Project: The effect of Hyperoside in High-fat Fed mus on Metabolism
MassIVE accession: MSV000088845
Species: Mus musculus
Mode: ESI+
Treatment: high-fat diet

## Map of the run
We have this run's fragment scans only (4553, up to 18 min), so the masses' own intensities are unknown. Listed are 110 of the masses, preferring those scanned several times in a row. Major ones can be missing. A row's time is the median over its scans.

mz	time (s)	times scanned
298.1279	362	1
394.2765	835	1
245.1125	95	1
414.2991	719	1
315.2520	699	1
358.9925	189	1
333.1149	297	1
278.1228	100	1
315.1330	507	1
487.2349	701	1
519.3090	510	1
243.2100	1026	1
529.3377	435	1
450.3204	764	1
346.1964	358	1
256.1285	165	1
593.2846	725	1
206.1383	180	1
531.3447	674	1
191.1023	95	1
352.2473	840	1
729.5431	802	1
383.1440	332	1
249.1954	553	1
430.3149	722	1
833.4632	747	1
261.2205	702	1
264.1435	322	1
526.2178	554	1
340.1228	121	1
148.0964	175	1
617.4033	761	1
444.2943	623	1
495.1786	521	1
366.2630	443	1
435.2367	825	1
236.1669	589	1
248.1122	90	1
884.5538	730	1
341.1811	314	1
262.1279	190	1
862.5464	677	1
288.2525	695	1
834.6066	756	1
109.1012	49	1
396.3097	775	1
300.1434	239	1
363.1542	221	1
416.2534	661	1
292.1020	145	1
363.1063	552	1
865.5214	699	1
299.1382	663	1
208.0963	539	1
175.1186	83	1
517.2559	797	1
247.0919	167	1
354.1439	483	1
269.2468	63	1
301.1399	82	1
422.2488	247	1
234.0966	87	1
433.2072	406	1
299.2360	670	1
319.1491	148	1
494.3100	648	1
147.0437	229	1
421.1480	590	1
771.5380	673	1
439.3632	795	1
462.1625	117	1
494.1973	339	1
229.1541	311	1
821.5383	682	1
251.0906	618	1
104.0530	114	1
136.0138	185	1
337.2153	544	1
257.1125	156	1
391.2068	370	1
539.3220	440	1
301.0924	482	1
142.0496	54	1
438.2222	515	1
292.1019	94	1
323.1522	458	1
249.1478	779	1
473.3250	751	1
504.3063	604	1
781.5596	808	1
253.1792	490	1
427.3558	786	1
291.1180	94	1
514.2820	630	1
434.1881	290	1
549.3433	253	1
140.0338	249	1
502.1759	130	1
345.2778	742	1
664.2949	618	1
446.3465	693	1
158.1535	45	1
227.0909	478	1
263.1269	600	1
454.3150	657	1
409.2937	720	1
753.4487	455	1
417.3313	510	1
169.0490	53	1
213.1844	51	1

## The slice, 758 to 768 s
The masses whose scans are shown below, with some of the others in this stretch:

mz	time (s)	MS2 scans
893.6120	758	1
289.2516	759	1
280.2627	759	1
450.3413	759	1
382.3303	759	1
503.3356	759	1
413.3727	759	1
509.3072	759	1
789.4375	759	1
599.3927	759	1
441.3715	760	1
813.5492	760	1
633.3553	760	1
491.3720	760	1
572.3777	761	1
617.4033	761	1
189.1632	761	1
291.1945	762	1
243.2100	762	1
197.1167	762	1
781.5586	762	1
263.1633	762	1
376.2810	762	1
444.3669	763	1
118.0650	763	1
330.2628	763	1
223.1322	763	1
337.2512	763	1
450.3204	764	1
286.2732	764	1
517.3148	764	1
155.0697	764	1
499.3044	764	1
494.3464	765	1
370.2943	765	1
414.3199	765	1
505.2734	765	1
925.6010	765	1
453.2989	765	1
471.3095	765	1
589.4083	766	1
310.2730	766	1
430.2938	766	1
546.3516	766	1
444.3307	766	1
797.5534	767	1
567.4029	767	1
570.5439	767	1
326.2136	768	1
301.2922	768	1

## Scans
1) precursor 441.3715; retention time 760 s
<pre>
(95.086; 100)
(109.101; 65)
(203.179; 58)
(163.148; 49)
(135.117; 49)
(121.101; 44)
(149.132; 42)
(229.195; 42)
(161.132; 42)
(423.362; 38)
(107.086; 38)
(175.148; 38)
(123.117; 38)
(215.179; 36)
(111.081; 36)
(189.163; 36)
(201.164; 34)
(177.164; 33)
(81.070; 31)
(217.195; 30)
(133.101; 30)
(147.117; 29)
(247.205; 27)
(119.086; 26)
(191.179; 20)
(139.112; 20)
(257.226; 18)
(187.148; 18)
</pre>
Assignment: Composition C30H49O2+; not identified further. Confidence 1.00. Likely class: Prenol lipids.
Peaks: m/z 81.070 C6H9+; m/z 95.086 C7H11+; m/z 107.086 C8H11+; m/z 109.101 C8H13+; m/z 111.081 C7H11O+; m/z 119.086 C9H11+; m/z 121.101 C9H13+; m/z 123.117 C9H15+; m/z 133.101 C10H13+; m/z 135.117 C10H15+; m/z 139.112 C9H15O+; m/z 147.117 C11H15+; m/z 149.132 C11H17+; m/z 161.132 C12H17+; m/z 163.148 C12H19+; m/z 175.148 C13H19+; m/z 177.164 C13H21+; m/z 187.148 C14H19+; m/z 189.163 C14H21+; m/z 191.179 C14H23+; m/z 201.164 C15H21+; m/z 203.179 C15H23+; m/z 215.179 C16H23+; m/z 217.195 C16H25+; m/z 229.195 C17H25+; m/z 247.205 C17H27O+; m/z 257.226 C19H29+; m/z 423.362 C30H47O+ loss of H2O

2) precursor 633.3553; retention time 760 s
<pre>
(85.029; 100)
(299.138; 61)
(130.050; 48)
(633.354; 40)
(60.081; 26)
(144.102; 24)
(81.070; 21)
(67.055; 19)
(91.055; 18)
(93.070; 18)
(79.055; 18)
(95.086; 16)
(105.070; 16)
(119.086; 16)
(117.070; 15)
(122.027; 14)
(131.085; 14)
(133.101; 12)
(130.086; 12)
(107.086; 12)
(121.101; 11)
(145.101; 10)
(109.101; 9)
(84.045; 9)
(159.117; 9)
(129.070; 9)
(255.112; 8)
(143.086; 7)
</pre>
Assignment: Ranked ion formulas (unconfirmed): C34H53N2O7S+, score 0.31. Low-mass fragments fit 159.117 C12H15+, 145.101 C11H13+, 144.102 C7H14NO2+, 143.086 C11H11+, 133.101 C10H13+, 131.085 C10H11+, 130.086 C6H12NO2+, 130.050 C5H8NO3+, 129.070 C10H9+, 121.101 C9H13+, 119.086 C9H11+, 117.070 C9H9+, 109.101 C8H13+, 107.086 C8H11+, 105.070 C8H9+, 95.086 C7H11+, 93.070 C7H9+, 91.055 C7H7+, 85.029 C4H5O2+, 84.045 C4H6NO+, 81.070 C6H9+, 79.055 C6H7+. Often a marker: 91.055 (benzyl or tropylium), 85.029 (the acylcarnitine marker); isomers are possible.

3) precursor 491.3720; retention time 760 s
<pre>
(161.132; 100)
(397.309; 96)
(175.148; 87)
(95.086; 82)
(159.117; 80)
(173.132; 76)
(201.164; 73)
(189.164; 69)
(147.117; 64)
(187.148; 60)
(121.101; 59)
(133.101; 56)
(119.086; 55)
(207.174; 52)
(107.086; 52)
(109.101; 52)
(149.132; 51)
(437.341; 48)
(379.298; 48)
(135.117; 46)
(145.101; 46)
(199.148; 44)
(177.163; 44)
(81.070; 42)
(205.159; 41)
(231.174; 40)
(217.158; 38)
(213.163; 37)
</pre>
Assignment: Ion C30H51O5+, likely [M+H]+ of C30H50O5; structure open. Confidence 0.88.
Peaks: m/z 81.070 C6H9+; m/z 95.086 C7H11+; m/z 107.086 C8H11+; m/z 109.101 C8H13+; m/z 119.086 C9H11+; m/z 121.101 C9H13+; m/z 133.101 C10H13+; m/z 135.117 C10H15+; m/z 145.101 C11H13+; m/z 147.117 C11H15+; m/z 149.132 C11H17+; m/z 159.117 C12H15+; m/z 161.132 C12H17+; m/z 173.132 C13H17+; m/z 175.148 C13H19+; m/z 177.163 C13H21+; m/z 187.148 C14H19+; m/z 189.164 C14H21+; m/z 199.148 C15H19+; m/z 201.164 C15H21+; m/z 205.159 C14H21O+; m/z 207.174 C14H23O+; m/z 213.163 C16H21+; m/z 217.158 C15H21O+; m/z 231.174 C16H23O+; m/z 379.298 C27H39O+; m/z 397.309 C27H41O2+; m/z 437.341 C30H45O2+ loss of 3 H2O

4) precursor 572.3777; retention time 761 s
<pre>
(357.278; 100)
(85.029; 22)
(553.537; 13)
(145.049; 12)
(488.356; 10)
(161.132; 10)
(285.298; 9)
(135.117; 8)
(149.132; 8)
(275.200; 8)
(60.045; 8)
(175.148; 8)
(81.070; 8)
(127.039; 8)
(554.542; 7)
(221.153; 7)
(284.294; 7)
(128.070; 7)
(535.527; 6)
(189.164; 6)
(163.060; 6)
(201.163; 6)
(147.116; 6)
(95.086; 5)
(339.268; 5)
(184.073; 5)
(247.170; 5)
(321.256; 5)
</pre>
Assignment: Best ion formula, uncertain: C30H54NO9+. Some main peaks are unassigned, so the spectrum may be mixed.

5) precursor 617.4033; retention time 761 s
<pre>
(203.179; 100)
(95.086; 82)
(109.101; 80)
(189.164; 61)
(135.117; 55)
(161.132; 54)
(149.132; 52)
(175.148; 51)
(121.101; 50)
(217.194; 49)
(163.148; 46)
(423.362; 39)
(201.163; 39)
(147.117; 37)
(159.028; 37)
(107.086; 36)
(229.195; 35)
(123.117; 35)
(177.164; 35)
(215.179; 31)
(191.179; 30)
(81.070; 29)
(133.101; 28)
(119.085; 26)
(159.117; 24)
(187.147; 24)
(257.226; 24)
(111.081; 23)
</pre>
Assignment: Low-mass fragments fit 163.148 C12H19+, 161.132 C12H17+, 159.028 C6H7O5+, 149.132 C11H17+, 147.117 C11H15+, 135.117 C10H15+, 133.101 C10H13+, 123.117 C9H15+, 121.101 C9H13+, 119.085 C9H11+, 111.081 C7H11O+, 109.101 C8H13+, 107.086 C8H11+, 95.086 C7H11+, 81.070 C6H9+.

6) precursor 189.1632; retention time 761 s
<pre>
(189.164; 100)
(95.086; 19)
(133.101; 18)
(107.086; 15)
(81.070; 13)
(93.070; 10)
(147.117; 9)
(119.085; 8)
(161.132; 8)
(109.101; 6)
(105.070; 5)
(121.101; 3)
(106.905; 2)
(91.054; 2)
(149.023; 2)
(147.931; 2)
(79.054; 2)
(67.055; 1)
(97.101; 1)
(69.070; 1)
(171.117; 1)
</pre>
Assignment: Composition C14H21+; not identified further. Confidence 1.00.
Peaks: m/z 67.055 C5H7+; m/z 69.070 C5H9+; m/z 79.054 C6H7+; m/z 81.070 C6H9+; m/z 91.054 C7H7+ loss of C7H14; m/z 93.070 C7H9+ loss of C7H12; m/z 95.086 C7H11+ loss of C7H10; m/z 97.101 C7H13+ loss of C7H8; m/z 105.070 C8H9+ loss of C6H12; m/z 107.086 C8H11+ loss of C6H10; m/z 109.101 C8H13+ loss of C6H8; m/z 119.085 C9H11+ loss of C5H10; m/z 121.101 C9H13+ loss of C5H8; m/z 133.101 C10H13+ loss of C4H8; m/z 147.117 C11H15+ loss of C3H6; m/z 161.132 C12H17+ loss of C2H4; m/z 189.164 C14H21+ (precursor)

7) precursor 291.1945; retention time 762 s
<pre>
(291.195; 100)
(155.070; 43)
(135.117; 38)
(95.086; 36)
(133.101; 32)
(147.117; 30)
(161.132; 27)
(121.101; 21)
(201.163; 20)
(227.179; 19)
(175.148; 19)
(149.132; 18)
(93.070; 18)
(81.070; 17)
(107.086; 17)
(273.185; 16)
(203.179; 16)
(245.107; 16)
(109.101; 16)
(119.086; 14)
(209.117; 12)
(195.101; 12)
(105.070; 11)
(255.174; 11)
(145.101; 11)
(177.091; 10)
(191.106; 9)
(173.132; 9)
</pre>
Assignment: Composition C18H27O3+; not identified further. Confidence 1.00.
Peaks: m/z 81.070 C6H9+; m/z 93.070 C7H9+; m/z 95.086 C7H11+; m/z 105.070 C8H9+; m/z 107.086 C8H11+; m/z 109.101 C8H13+; m/z 119.086 C9H11+; m/z 121.101 C9H13+; m/z 133.101 C10H13+; m/z 135.117 C10H15+; m/z 145.101 C11H13+; m/z 147.117 C11H15+; m/z 149.132 C11H17+; m/z 155.070 C8H11O3+; m/z 161.132 C12H17+; m/z 173.132 C13H17+; m/z 175.148 C13H19+; m/z 177.091 C11H13O2+; m/z 191.106 C12H15O2+; m/z 195.101 C11H15O3+ loss of C7H12; m/z 201.163 C15H21+ loss of C3H6O3; m/z 203.179 C15H23+ loss of C3H4O3; m/z 209.117 C12H17O3+ loss of C6H10; m/z 227.179 C17H23+ loss of CH2O2 + H2O; m/z 255.174 C18H23O+ loss of 2 H2O; m/z 273.185 C18H25O2+ loss of H2O; m/z 291.195 C18H27O3+ (precursor)

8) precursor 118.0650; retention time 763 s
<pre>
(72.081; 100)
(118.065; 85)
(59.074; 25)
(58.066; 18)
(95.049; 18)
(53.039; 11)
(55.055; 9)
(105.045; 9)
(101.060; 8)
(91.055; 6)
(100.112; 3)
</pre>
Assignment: Composition C8H8N+; not identified further.

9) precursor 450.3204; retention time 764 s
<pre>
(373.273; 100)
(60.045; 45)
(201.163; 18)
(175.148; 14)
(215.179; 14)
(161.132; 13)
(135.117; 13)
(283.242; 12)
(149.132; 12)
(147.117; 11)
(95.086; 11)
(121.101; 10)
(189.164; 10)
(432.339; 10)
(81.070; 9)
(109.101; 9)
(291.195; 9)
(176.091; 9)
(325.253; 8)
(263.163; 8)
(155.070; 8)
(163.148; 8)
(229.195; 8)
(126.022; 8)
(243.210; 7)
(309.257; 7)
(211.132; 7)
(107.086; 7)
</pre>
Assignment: Composition C26H44NO5+; not identified further. Confidence 0.95.
Peaks: m/z 60.045 C2H6NO+; m/z 81.070 C6H9+; m/z 95.086 C7H11+; m/z 107.086 C8H11+; m/z 109.101 C8H13+; m/z 121.101 C9H13+; m/z 135.117 C10H15+; m/z 147.117 C11H15+; m/z 149.132 C11H17+; m/z 155.070 C8H11O3+; m/z 161.132 C12H17+; m/z 163.148 C12H19+; m/z 175.148 C13H19+; m/z 176.091 C7H14NO4+; m/z 189.164 C14H21+; m/z 201.163 C15H21+; m/z 211.132 C12H19O3+; m/z 215.179 C16H23+; m/z 229.195 C17H25+; m/z 243.210 C18H27+; m/z 263.163 C16H23O3+; m/z 283.242 C21H31+; m/z 291.195 C18H27O3+; m/z 309.257 C23H33+; m/z 325.253 C23H33O+; m/z 373.273 C24H37O3+ loss of C2H7NO2

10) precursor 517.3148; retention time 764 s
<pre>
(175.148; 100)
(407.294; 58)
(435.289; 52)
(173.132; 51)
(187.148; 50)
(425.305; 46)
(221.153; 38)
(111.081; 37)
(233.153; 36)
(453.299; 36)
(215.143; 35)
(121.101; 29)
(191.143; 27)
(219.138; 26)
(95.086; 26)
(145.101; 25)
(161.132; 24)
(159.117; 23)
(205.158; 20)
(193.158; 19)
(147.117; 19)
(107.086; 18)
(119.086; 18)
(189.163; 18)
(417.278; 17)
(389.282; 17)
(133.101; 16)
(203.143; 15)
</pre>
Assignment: Level 3: related to the [M+H]+ ion of ilexgeninA, CC1CCC2(C(=O)O)CCC3(C)C(=CCC4C5(C)CCC(O)C(C)(C(=O)O)C5CCC43C)C2C1(C)O, with +O -H2 (+13.9793 Da). That gives C30H44O7 ([M+H]+). The link is tentative.
Peaks: m/z 95.086 C7H11+; m/z 107.086 C8H11+; m/z 119.086 C9H11+; m/z 121.101 C9H13+; m/z 133.101 C10H13+; m/z 145.101 C11H13+; m/z 147.117 C11H15+; m/z 159.117 C12H15+; m/z 161.132 C12H17+; m/z 173.132 C13H17+; m/z 175.148 C13H19+; m/z 187.148 C14H19+; m/z 189.163 C14H21+; m/z 191.143 C13H19O+; m/z 193.158 C13H21O+; m/z 203.143 C14H19O+; m/z 215.143 C15H19O+; m/z 219.138 C14H19O2+; m/z 221.153 C14H21O2+; m/z 233.153 C15H21O2+; m/z 407.294 C28H39O2+; m/z 435.289 C29H39O3+; m/z 453.299 C29H41O4+ loss of CH2O2 + H2O

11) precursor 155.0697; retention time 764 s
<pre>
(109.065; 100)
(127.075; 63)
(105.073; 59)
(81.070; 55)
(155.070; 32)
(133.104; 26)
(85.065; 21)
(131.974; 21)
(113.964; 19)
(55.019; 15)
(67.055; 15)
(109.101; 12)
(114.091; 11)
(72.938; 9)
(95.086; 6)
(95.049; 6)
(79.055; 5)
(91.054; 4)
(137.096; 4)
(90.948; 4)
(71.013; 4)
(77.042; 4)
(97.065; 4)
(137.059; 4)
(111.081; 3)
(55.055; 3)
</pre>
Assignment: Composition C8H11O3+; not identified further. Confidence 0.99.
Peaks: m/z 55.019 C3H3O+; m/z 67.055 C5H7+ loss of C3H4O3; m/z 79.055 C6H7+ loss of C2H4O3; m/z 81.070 C6H9+ loss of C2H2O3; m/z 85.065 C5H9O+ loss of C3H2O2; m/z 91.054 C7H7+ loss of CH2O2 + H2O; m/z 95.049 C6H7O+ loss of C2H4O2; m/z 109.065 C7H9O+ loss of CH2O2; m/z 127.075 C7H11O2+ loss of CO; m/z 155.070 C8H11O3+ (precursor)

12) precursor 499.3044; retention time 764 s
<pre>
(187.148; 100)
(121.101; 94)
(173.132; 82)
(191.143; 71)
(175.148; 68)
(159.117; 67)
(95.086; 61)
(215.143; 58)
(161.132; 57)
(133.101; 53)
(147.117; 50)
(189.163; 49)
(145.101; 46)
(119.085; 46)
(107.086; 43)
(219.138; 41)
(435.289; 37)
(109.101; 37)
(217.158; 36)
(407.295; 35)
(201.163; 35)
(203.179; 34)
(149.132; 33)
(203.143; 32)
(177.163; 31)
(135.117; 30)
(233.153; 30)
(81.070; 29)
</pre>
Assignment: Comes out with scan 10, and the two masses fit one molecule, C30H44O7, as [M+H]+ there and [M+H-H2O]+ here. The ion is then C30H43O6+.
Peaks: m/z 81.070 C6H9+; m/z 95.086 C7H11+; m/z 107.086 C8H11+; m/z 109.101 C8H13+; m/z 119.085 C9H11+; m/z 121.101 C9H13+; m/z 133.101 C10H13+; m/z 135.117 C10H15+; m/z 145.101 C11H13+; m/z 147.117 C11H15+; m/z 149.132 C11H17+; m/z 159.117 C12H15+; m/z 161.132 C12H17+; m/z 173.132 C13H17+; m/z 175.148 C13H19+; m/z 177.163 C13H21+; m/z 187.148 C14H19+; m/z 189.163 C14H21+; m/z 191.143 C13H19O+; m/z 201.163 C15H21+; m/z 203.143 C14H19O+; m/z 203.179 C15H23+; m/z 215.143 C15H19O+; m/z 217.158 C15H21O+; m/z 219.138 C14H19O2+; m/z 233.153 C15H21O2+; m/z 407.295 C28H39O2+ loss of C2H4O4; m/z 435.289 C29H39O3+ loss of CH2O2 + H2O

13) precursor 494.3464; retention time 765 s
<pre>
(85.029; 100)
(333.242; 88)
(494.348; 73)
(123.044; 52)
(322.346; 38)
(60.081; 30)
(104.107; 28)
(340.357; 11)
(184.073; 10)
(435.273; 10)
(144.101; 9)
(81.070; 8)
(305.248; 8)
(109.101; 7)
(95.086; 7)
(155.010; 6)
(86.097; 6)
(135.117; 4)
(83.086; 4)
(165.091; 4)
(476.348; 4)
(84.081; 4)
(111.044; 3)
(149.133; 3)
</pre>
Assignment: Level 3: CAR 21:4;O2 | C28H47NO6 | [M+H]+. The places of the oxygens and of any double bond are not determined.
Peaks: m/z 60.081 C3H10N+; m/z 81.070 C6H9+; m/z 85.029 C4H5O2+; m/z 86.097 C5H12N+; m/z 95.086 C7H11+; m/z 104.107 C5H14NO+; m/z 109.101 C8H13+; m/z 123.044 C7H7O2+; m/z 144.101 C7H14NO2+; m/z 305.248 C20H33O2+; m/z 322.346 C22H44N+; m/z 333.242 C21H33O3+; m/z 435.273 C25H39O6+ loss of C3H9N; m/z 494.348 C28H48NO6+ (precursor)

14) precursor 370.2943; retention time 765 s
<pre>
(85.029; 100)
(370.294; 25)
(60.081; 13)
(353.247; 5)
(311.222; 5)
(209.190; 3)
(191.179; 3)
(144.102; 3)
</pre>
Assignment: Lipid: CAR 14:1 (C21H39NO4, [M+H]+). The chain is known only by its carbons and double bonds.
Peaks: m/z 60.081 C3H10N+; m/z 85.029 C4H5O2+; m/z 311.222 C18H31O4+ loss of C3H9N; m/z 370.294 C21H40NO4+ (precursor)

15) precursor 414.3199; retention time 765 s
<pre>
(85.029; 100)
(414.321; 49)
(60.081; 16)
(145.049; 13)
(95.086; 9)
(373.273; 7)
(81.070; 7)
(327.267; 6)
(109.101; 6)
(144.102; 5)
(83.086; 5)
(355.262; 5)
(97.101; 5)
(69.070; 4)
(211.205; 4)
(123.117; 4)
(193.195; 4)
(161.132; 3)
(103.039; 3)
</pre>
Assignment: acylcarnitine; CAR 16:1;O; C23H43NO5; [M+H]+. The places of the oxygens and of any double bond are not determined.
Peaks: m/z 60.081 C3H10N+; m/z 81.070 C6H9+; m/z 83.086 C6H11+; m/z 85.029 C4H5O2+; m/z 95.086 C7H11+; m/z 97.101 C7H13+; m/z 109.101 C8H13+; m/z 144.102 C7H14NO2+; m/z 145.049 C6H9O4+; m/z 414.321 C23H44NO5+ (precursor)

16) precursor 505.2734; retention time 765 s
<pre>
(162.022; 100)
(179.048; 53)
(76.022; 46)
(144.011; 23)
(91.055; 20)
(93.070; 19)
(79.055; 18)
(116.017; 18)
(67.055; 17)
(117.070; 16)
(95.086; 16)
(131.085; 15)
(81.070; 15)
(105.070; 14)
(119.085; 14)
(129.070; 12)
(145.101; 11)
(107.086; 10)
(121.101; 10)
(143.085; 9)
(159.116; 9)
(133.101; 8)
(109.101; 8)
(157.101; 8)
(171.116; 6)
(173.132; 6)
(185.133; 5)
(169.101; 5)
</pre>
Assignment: Best ion formula, uncertain: C27H41N2O5S+. Confidence 0.64.
Peaks: m/z 67.055 C5H7+; m/z 76.022 C2H6NS+; m/z 79.055 C6H7+; m/z 81.070 C6H9+; m/z 91.055 C7H7+; m/z 93.070 C7H9+; m/z 95.086 C7H11+; m/z 105.070 C8H9+; m/z 107.086 C8H11+; m/z 109.101 C8H13+; m/z 116.017 C4H6NOS+; m/z 117.070 C9H9+; m/z 119.085 C9H11+; m/z 121.101 C9H13+; m/z 129.070 C10H9+; m/z 131.085 C10H11+; m/z 133.101 C10H13+; m/z 143.085 C11H11+; m/z 144.011 C5H6NO2S+; m/z 145.101 C11H13+; m/z 157.101 C12H13+; m/z 159.116 C12H15+; m/z 162.022 C5H8NO3S+; m/z 169.101 C13H13+; m/z 171.116 C13H15+; m/z 173.132 C13H17+; m/z 185.133 C14H17+

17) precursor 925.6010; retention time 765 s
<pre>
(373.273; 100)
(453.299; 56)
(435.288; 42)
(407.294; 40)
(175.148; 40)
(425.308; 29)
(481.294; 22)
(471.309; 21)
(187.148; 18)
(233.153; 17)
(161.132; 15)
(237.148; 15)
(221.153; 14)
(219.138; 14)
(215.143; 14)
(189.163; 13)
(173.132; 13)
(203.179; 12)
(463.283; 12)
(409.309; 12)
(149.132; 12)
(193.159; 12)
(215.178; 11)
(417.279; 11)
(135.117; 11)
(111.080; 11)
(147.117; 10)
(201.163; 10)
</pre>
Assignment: Best ion formula, uncertain: C54H85O12+. Confidence 0.80.
Peaks: m/z 111.080 C7H11O+; m/z 135.117 C10H15+; m/z 147.117 C11H15+; m/z 149.132 C11H17+; m/z 161.132 C12H17+; m/z 173.132 C13H17+; m/z 175.148 C13H19+; m/z 187.148 C14H19+; m/z 189.163 C14H21+; m/z 193.159 C13H21O+; m/z 201.163 C15H21+; m/z 203.179 C15H23+; m/z 215.143 C15H19O+; m/z 219.138 C14H19O2+; m/z 221.153 C14H21O2+; m/z 233.153 C15H21O2+; m/z 237.148 C14H21O3+; m/z 373.273 C24H37O3+; m/z 407.294 C28H39O2+; m/z 409.309 C28H41O2+; m/z 417.279 C29H37O2+; m/z 435.288 C29H39O3+; m/z 453.299 C29H41O4+; m/z 463.283 C30H39O4+; m/z 471.309 C29H43O5+; m/z 481.294 C30H41O5+

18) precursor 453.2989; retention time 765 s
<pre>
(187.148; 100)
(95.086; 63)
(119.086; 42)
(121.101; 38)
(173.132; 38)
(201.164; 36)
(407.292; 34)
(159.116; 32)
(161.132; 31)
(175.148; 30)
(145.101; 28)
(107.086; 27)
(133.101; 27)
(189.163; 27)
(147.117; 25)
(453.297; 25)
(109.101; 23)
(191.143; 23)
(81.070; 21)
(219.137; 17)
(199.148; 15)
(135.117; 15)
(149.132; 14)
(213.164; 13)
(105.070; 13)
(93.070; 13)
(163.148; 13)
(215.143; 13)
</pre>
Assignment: Composition C29H41O4+; not identified further. Confidence 1.00.
Peaks: m/z 81.070 C6H9+; m/z 93.070 C7H9+; m/z 95.086 C7H11+; m/z 105.070 C8H9+; m/z 107.086 C8H11+; m/z 109.101 C8H13+; m/z 119.086 C9H11+; m/z 121.101 C9H13+; m/z 133.101 C10H13+; m/z 135.117 C10H15+; m/z 145.101 C11H13+; m/z 147.117 C11H15+; m/z 149.132 C11H17+; m/z 159.116 C12H15+; m/z 161.132 C12H17+; m/z 163.148 C12H19+; m/z 173.132 C13H17+; m/z 175.148 C13H19+; m/z 187.148 C14H19+; m/z 189.163 C14H21+; m/z 191.143 C13H19O+; m/z 199.148 C15H19+; m/z 201.164 C15H21+; m/z 213.164 C16H21+; m/z 215.143 C15H19O+; m/z 219.137 C14H19O2+; m/z 453.297 C29H41O4+ (precursor)

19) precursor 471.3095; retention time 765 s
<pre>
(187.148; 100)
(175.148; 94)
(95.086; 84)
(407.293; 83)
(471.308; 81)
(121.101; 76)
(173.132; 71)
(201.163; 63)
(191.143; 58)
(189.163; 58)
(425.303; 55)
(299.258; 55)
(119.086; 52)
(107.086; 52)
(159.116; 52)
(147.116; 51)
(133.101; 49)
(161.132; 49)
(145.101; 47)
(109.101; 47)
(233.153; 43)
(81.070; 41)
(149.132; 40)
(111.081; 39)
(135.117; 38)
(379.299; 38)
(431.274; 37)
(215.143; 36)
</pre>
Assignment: Composition C29H43O5+; not identified further. Confidence 0.94.
Peaks: m/z 81.070 C6H9+; m/z 95.086 C7H11+; m/z 107.086 C8H11+; m/z 109.101 C8H13+; m/z 111.081 C7H11O+; m/z 119.086 C9H11+; m/z 121.101 C9H13+; m/z 133.101 C10H13+; m/z 135.117 C10H15+; m/z 145.101 C11H13+; m/z 147.116 C11H15+; m/z 149.132 C11H17+; m/z 159.116 C12H15+; m/z 161.132 C12H17+; m/z 173.132 C13H17+; m/z 175.148 C13H19+; m/z 187.148 C14H19+; m/z 189.163 C14H21+; m/z 191.143 C13H19O+; m/z 201.163 C15H21+; m/z 215.143 C15H19O+; m/z 233.153 C15H21O2+; m/z 299.258 C18H35O3+; m/z 379.299 C27H39O+ loss of C2H4O4; m/z 425.303 C28H41O3+ loss of CH2O2; m/z 471.308 C29H43O5+ (precursor)

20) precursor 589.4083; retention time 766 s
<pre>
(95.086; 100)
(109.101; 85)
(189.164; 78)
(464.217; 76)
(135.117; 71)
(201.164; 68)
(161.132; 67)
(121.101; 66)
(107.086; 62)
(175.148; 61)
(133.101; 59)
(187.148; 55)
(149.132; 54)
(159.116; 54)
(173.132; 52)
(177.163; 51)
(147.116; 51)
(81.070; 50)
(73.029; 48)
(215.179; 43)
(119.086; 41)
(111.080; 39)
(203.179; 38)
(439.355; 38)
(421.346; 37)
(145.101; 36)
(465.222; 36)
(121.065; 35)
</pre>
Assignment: Ion C35H57O7+, likely [M+H]+ of C35H56O7; structure open. Confidence 0.82. Likely class: Prenol lipids.
Peaks: m/z 73.029 C3H5O2+; m/z 81.070 C6H9+; m/z 95.086 C7H11+; m/z 107.086 C8H11+; m/z 109.101 C8H13+; m/z 111.080 C7H11O+; m/z 119.086 C9H11+; m/z 121.065 C8H9O+; m/z 121.101 C9H13+; m/z 133.101 C10H13+; m/z 135.117 C10H15+; m/z 145.101 C11H13+; m/z 147.116 C11H15+; m/z 149.132 C11H17+; m/z 159.116 C12H15+; m/z 161.132 C12H17+; m/z 173.132 C13H17+; m/z 175.148 C13H19+; m/z 177.163 C13H21+; m/z 187.148 C14H19+; m/z 189.164 C14H21+; m/z 201.164 C15H21+; m/z 203.179 C15H23+; m/z 215.179 C16H23+; m/z 421.346 C30H45O+

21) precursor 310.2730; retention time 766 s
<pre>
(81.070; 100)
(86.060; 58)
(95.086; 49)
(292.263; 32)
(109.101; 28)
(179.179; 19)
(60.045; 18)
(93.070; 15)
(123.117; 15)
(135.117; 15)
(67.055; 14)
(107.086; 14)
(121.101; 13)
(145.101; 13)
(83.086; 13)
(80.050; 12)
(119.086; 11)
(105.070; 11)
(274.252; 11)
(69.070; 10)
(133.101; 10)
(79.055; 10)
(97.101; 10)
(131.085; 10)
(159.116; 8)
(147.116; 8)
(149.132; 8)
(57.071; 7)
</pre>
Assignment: Composition C19H36NO2+; not identified further. Confidence 1.00.
Peaks: m/z 57.071 C4H9+; m/z 60.045 C2H6NO+; m/z 67.055 C5H7+; m/z 69.070 C5H9+; m/z 79.055 C6H7+; m/z 80.050 C5H6N+; m/z 81.070 C6H9+; m/z 83.086 C6H11+; m/z 86.060 C4H8NO+; m/z 93.070 C7H9+; m/z 95.086 C7H11+; m/z 97.101 C7H13+; m/z 105.070 C8H9+; m/z 107.086 C8H11+; m/z 109.101 C8H13+; m/z 119.086 C9H11+; m/z 121.101 C9H13+; m/z 123.117 C9H15+; m/z 131.085 C10H11+; m/z 133.101 C10H13+; m/z 135.117 C10H15+; m/z 145.101 C11H13+; m/z 147.116 C11H15+; m/z 149.132 C11H17+; m/z 159.116 C12H15+; m/z 179.179 C13H23+; m/z 274.252 C19H32N+ loss of 2 H2O; m/z 292.263 C19H34NO+ loss of H2O

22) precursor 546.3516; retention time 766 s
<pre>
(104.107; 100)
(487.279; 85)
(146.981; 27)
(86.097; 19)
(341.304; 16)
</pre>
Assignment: Ion C26H54NNaO7P+, likely [M+Na]+ of C26H54NO7P; structure open. Confidence 0.97.
Peaks: m/z 86.097 C5H12N+; m/z 104.107 C5H14NO+; m/z 146.981 C2H5NaO4P+; m/z 341.304 C21H41O3+; m/z 487.279 C23H45NaO7P+ loss of C3H9N

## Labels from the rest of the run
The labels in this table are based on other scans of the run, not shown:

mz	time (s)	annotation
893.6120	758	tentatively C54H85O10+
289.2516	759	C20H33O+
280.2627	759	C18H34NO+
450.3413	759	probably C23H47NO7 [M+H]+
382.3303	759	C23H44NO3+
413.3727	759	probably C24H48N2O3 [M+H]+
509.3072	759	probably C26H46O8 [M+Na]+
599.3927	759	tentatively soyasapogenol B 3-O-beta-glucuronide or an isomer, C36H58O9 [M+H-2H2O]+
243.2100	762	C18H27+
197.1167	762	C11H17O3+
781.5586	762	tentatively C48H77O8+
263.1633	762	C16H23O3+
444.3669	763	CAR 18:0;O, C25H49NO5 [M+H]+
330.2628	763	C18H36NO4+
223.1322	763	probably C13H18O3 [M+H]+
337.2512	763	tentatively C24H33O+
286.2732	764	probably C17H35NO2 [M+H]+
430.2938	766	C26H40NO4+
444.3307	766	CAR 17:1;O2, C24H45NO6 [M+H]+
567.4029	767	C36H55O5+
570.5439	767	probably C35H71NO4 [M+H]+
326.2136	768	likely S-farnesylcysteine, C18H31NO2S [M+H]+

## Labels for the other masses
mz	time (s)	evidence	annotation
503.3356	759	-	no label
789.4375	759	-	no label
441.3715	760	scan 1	C30H49O2+
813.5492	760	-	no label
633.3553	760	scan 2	no label
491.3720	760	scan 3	probably C30H50O5 [M+H]+
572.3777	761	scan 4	tentatively C30H54NO9+ (the spectrum may be mixed)
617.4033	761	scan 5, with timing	probably [M+H-H2O]+ of the molecule that gives 599.3927 (tentatively soyasapogenol B 3-O-beta-glucuronide or an isomer)
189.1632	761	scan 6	C14H21+
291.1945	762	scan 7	C18H27O3+
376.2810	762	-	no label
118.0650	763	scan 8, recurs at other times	probably C8H8N+ (perhaps background, or a peak's tail)
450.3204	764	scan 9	C26H44NO5+
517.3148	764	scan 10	probably C30H44O7 [M+H]+
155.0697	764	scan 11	C8H11O3+
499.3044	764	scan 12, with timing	probably [M+H-H2O]+ of the molecule that gives 517.3148 (C30H44O7)
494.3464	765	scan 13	CAR 21:4;O2, C28H47NO6 [M+H]+
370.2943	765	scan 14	CAR 14:1, C21H39NO4 [M+H]+
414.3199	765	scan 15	CAR 16:1;O, C23H43NO5 [M+H]+
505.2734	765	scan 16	tentatively C27H41N2O5S+
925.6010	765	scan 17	tentatively C54H85O12+
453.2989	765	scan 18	C29H41O4+
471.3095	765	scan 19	C29H43O5+
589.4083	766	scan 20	probably C35H56O7 [M+H]+
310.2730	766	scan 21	C19H36NO2+
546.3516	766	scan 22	probably C26H54NO7P [M+Na]+
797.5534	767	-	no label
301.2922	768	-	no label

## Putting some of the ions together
- At 759 s, 2 masses probably come from one molecule, tentatively soyasapogenol B 3-O-beta-glucuronide or an isomer (C36H58O9): 599.3927 [M+H-2H2O]+ and 617.4033 [M+H-H2O]+.
- At 764 s, 2 masses probably come from one molecule, C30H44O7: 517.3148 [M+H]+ and 499.3044 [M+H-H2O]+.